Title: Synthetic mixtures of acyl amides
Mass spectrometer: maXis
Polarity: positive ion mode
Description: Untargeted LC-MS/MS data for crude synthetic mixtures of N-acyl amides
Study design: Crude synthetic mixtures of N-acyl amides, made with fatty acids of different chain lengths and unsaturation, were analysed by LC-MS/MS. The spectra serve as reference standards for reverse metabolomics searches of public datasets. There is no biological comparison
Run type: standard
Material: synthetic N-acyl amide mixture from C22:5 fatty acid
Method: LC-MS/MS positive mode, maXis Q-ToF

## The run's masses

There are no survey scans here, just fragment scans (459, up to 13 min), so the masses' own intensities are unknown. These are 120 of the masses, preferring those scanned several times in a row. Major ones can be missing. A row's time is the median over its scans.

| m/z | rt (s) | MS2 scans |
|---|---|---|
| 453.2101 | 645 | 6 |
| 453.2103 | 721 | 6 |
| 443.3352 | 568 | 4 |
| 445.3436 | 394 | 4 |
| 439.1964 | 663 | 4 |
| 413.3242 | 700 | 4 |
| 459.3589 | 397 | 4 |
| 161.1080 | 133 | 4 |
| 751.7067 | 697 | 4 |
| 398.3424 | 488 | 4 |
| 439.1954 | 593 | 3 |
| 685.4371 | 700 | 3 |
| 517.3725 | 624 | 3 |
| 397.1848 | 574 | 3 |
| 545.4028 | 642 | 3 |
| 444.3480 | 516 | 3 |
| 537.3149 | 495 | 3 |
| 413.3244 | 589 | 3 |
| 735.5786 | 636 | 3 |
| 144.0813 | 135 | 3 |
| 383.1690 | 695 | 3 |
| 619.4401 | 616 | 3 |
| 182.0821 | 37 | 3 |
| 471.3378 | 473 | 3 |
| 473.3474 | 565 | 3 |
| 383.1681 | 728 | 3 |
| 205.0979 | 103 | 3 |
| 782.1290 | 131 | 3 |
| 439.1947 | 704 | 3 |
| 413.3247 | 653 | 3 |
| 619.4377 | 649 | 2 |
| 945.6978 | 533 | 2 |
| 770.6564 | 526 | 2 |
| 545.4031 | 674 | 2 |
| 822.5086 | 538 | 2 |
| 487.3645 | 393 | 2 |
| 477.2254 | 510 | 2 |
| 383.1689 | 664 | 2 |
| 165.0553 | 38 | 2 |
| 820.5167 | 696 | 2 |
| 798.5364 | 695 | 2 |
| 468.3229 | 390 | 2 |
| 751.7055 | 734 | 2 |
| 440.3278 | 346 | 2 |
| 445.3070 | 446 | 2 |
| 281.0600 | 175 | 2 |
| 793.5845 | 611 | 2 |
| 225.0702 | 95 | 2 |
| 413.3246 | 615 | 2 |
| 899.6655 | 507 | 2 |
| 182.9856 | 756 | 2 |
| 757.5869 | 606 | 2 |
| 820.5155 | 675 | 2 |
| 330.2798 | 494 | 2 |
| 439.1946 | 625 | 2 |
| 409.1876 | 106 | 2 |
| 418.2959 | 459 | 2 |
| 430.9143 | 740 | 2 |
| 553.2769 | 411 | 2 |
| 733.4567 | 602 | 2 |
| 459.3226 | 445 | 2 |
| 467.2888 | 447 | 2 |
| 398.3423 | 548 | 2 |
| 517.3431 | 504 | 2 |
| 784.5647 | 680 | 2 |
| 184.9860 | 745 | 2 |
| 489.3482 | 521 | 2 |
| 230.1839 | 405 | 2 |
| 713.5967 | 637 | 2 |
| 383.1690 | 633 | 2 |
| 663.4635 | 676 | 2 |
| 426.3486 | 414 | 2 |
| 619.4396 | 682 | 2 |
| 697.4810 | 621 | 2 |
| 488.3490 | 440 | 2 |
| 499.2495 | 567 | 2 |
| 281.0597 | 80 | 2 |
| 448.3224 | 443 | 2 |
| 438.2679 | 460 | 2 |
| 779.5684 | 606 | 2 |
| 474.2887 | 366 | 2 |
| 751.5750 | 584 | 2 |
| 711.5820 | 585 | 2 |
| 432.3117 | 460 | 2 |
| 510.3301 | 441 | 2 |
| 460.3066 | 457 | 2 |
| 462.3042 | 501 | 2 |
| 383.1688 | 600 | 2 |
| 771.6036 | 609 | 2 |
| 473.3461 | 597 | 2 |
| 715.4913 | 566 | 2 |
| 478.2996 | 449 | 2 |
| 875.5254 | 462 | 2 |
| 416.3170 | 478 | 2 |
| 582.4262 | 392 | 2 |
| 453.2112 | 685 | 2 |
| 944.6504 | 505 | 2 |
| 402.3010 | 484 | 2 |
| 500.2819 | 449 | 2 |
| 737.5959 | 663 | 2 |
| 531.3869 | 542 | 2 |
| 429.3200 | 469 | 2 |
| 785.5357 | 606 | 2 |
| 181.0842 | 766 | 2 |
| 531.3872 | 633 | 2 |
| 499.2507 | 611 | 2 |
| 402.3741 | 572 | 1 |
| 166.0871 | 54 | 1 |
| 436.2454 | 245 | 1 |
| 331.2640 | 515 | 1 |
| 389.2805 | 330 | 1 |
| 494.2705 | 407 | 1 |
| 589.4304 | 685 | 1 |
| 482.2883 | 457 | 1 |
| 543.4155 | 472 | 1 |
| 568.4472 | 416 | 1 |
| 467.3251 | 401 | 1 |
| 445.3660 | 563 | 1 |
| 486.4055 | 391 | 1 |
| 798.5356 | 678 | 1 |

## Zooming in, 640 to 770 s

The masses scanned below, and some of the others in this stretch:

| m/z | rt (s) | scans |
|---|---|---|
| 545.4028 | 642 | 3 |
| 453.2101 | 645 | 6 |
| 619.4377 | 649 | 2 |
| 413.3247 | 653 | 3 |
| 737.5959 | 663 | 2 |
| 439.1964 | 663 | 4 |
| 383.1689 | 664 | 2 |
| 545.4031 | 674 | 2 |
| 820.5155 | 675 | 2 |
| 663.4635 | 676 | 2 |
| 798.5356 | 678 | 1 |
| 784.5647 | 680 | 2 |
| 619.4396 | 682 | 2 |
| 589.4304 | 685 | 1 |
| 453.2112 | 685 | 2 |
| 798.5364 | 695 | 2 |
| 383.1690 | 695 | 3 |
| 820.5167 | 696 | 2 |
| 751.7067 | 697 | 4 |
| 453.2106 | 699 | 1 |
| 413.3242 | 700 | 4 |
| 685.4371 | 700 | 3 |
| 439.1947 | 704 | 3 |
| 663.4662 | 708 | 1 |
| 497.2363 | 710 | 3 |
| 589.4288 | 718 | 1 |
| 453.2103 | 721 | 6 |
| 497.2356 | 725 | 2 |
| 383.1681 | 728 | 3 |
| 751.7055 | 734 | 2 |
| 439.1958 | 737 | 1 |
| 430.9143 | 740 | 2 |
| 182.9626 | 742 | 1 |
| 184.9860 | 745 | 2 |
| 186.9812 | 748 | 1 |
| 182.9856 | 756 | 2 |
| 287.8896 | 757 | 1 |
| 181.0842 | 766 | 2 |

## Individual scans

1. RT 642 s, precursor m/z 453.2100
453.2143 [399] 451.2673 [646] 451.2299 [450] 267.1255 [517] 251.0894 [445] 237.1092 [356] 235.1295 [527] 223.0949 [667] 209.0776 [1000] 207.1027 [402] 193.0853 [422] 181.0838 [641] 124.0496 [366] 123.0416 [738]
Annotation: Best ion formula, uncertain: C21H34NaO9+. A better scan would help confirm this.

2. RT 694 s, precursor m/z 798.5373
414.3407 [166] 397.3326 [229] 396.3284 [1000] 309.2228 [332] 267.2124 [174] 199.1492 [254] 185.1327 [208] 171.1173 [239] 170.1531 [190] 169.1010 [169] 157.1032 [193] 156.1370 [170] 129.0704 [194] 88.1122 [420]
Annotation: By mass alone: 171.1173 C13H15+, 129.0704 C10H9+, 88.1122 C5H14N+. Formula: undetermined. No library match.

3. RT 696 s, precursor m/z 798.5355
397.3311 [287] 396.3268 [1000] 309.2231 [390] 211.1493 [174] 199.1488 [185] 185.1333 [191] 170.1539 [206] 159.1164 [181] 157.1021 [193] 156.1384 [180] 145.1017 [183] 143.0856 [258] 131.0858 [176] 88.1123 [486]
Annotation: By mass alone: 157.1021 C12H13+, 156.1384 C9H18NO+, 145.1017 C11H13+, 143.0856 C11H11+, 131.0858 C10H11+, 88.1123 C5H14N+. Formula: undetermined. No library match.

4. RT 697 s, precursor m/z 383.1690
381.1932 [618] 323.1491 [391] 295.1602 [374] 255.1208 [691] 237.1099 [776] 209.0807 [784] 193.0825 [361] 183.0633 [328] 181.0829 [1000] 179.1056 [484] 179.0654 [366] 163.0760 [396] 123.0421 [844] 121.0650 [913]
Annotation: Best ion formula, uncertain: C17H28NaO8+.
Fragment ions: m/z 323.1491 C17H23O6+; m/z 255.1208 C11H20NaO5+; m/z 237.1099 C11H18NaO4+; m/z 209.0807 C11H13O4+; m/z 183.0633 C7H12NaO4+; m/z 179.1056 C9H16NaO2+; m/z 163.0760 C10H11O2+; m/z 121.0650 C8H9O+

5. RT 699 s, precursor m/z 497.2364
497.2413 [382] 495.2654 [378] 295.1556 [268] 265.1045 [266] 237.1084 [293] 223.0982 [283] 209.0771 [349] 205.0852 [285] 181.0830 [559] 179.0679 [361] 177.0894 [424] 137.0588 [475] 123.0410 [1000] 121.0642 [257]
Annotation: Best ion formula, uncertain: C23H38NaO10+.

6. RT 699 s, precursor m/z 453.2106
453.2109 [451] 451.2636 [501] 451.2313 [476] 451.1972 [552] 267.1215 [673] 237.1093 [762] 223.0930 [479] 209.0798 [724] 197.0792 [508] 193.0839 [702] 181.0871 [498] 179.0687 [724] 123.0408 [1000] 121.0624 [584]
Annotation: Best ion formula, uncertain: C21H34NaO9+.

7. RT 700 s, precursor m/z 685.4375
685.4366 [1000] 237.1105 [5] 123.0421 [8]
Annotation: Composition C42H63NaO4P+; not identified further. This ion alone may not settle the call.

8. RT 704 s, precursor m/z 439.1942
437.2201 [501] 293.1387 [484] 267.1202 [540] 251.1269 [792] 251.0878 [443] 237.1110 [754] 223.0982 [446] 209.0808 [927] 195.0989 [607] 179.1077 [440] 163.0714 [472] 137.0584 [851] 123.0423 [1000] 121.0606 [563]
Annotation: Formula: undetermined. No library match.

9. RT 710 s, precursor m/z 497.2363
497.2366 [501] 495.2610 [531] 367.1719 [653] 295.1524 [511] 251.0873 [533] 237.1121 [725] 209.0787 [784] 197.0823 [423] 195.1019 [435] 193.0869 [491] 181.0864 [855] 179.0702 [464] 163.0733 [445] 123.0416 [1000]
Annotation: Likely formula C23H38O10 ([M+Na]+, ion C23H38NaO10+). A better scan would help confirm this.
Fragment ions: m/z 497.2366 C23H38NaO10+ (precursor); m/z 295.1524 C14H24NaO5+; m/z 251.0873 C20H11+; m/z 237.1121 C13H17O4+; m/z 209.0787 C9H14NaO4+; m/z 197.0823 C10H13O4+; m/z 195.1019 C11H15O3+; m/z 193.0869 C11H13O3+; m/z 181.0864 C10H13O3+; m/z 179.0702 C10H11O3+; m/z 163.0733 C8H12NaO2+

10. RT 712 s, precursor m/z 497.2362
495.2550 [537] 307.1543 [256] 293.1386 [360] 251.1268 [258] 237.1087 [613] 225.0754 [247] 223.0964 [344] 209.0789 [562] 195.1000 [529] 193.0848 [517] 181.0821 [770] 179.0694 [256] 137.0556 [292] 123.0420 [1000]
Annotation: Likely formula C23H38O10 ([M+Na]+, ion C23H38NaO10+). A better scan would help confirm this.
Fragment ions: m/z 307.1543 C17H23O5+; m/z 293.1386 C16H21O5+; m/z 251.1268 C12H20NaO4+; m/z 223.0964 C12H15O4+; m/z 209.0789 C9H14NaO4+; m/z 195.1000 C9H16NaO3+; m/z 193.0848 C9H14NaO3+; m/z 179.0694 C8H12NaO3+

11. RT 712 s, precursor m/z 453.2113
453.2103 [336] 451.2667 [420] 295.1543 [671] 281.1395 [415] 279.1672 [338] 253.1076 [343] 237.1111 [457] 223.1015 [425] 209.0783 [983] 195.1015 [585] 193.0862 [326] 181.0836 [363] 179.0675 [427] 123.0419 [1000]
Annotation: Best ion formula, uncertain: C21H34NaO9+. A better scan would help confirm this.
Fragment ions: m/z 453.2103 C21H34NaO9+ (precursor); m/z 295.1543 C16H23O5+; m/z 281.1395 C15H21O5+; m/z 253.1076 C13H17O5+; m/z 237.1111 C11H18NaO4+; m/z 209.0783 C9H14NaO4+; m/z 195.1015 C11H15O3+; m/z 193.0862 C11H13O3+; m/z 181.0836 C8H14NaO3+; m/z 179.0675 C8H12NaO3+

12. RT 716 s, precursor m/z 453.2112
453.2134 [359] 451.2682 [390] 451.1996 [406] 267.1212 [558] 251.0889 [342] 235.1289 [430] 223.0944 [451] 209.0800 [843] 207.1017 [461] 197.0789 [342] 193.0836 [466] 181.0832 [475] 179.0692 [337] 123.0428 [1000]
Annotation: Best ion formula, uncertain: C21H34NaO9+. A better scan would help confirm this.
Fragment ions: m/z 453.2134 C21H34NaO9+ (precursor); m/z 267.1212 C12H20NaO5+; m/z 251.0889 C11H16NaO5+; m/z 223.0944 C10H16NaO4+; m/z 209.0800 C9H14NaO4+; m/z 207.1017 C12H15O3+; m/z 197.0789 C8H14NaO4+; m/z 193.0836 C9H14NaO3+; m/z 181.0832 C8H14NaO3+; m/z 179.0692 C8H12NaO3+

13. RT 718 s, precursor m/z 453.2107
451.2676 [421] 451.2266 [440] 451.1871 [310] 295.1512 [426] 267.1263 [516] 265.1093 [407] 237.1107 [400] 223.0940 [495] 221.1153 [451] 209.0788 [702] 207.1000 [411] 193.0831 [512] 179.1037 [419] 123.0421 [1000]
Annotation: Likely formula C21H34O9 ([M+Na]+, ion C21H34NaO9+).

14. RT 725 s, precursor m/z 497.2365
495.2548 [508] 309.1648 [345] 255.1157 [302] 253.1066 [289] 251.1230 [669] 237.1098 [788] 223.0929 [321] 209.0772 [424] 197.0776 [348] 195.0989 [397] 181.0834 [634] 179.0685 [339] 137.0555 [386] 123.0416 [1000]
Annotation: Best ion formula, uncertain: C23H38NaO10+.

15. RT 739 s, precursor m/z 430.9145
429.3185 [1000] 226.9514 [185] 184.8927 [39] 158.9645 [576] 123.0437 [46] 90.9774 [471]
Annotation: Likely salt cluster ion.

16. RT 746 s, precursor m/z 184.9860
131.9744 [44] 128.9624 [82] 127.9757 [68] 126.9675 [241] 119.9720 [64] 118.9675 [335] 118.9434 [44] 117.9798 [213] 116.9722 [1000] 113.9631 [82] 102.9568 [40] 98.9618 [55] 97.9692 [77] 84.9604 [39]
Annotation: Likely inorganic or metal-containing ion.

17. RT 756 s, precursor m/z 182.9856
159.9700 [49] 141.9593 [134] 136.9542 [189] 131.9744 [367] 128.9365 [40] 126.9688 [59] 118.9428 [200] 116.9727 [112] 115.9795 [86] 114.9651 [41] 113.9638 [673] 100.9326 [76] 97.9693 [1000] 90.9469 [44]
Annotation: Likely inorganic or metal-containing ion.

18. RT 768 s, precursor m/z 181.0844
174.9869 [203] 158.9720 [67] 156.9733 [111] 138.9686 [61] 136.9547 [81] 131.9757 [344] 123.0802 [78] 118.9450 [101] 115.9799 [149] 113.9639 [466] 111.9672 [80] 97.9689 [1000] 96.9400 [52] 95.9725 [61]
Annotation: Likely inorganic or metal-containing ion.

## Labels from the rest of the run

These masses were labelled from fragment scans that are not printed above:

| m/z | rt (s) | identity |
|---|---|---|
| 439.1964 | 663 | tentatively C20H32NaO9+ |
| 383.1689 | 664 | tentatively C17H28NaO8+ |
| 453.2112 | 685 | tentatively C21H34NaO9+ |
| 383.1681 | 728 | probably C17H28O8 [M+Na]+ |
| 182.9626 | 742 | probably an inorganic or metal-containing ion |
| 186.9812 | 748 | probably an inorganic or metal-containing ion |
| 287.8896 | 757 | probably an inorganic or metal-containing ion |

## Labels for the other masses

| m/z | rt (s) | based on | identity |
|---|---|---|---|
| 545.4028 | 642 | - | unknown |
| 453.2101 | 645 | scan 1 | tentatively C21H34NaO9+ |
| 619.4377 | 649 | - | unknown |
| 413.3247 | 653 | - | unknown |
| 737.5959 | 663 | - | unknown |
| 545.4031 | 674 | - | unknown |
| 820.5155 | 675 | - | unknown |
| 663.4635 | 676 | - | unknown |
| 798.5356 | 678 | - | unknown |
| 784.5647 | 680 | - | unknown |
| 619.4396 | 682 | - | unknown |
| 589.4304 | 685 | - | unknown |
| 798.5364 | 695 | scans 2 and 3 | unknown |
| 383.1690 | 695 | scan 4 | tentatively C17H28NaO8+ |
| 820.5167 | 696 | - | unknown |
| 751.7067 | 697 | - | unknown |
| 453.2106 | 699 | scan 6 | tentatively C21H34NaO9+ |
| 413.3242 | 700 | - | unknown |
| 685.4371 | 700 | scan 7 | probably C42H63NaO4P+ |
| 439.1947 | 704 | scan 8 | unknown |
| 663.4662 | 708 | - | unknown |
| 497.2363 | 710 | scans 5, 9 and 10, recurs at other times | probably C23H38O10 [M+Na]+ (perhaps background, or a peak's tail) |
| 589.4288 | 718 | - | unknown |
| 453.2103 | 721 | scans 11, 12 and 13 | probably C21H34O9 [M+Na]+ |
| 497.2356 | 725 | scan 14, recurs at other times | tentatively C23H38NaO10+ (perhaps background, or a peak's tail) |
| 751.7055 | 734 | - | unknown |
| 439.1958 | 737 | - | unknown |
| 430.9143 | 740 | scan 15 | probably a salt cluster ion |
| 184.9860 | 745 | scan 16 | probably an inorganic or metal-containing ion |
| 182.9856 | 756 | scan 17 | probably an inorganic or metal-containing ion |
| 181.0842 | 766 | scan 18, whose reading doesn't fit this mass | unknown |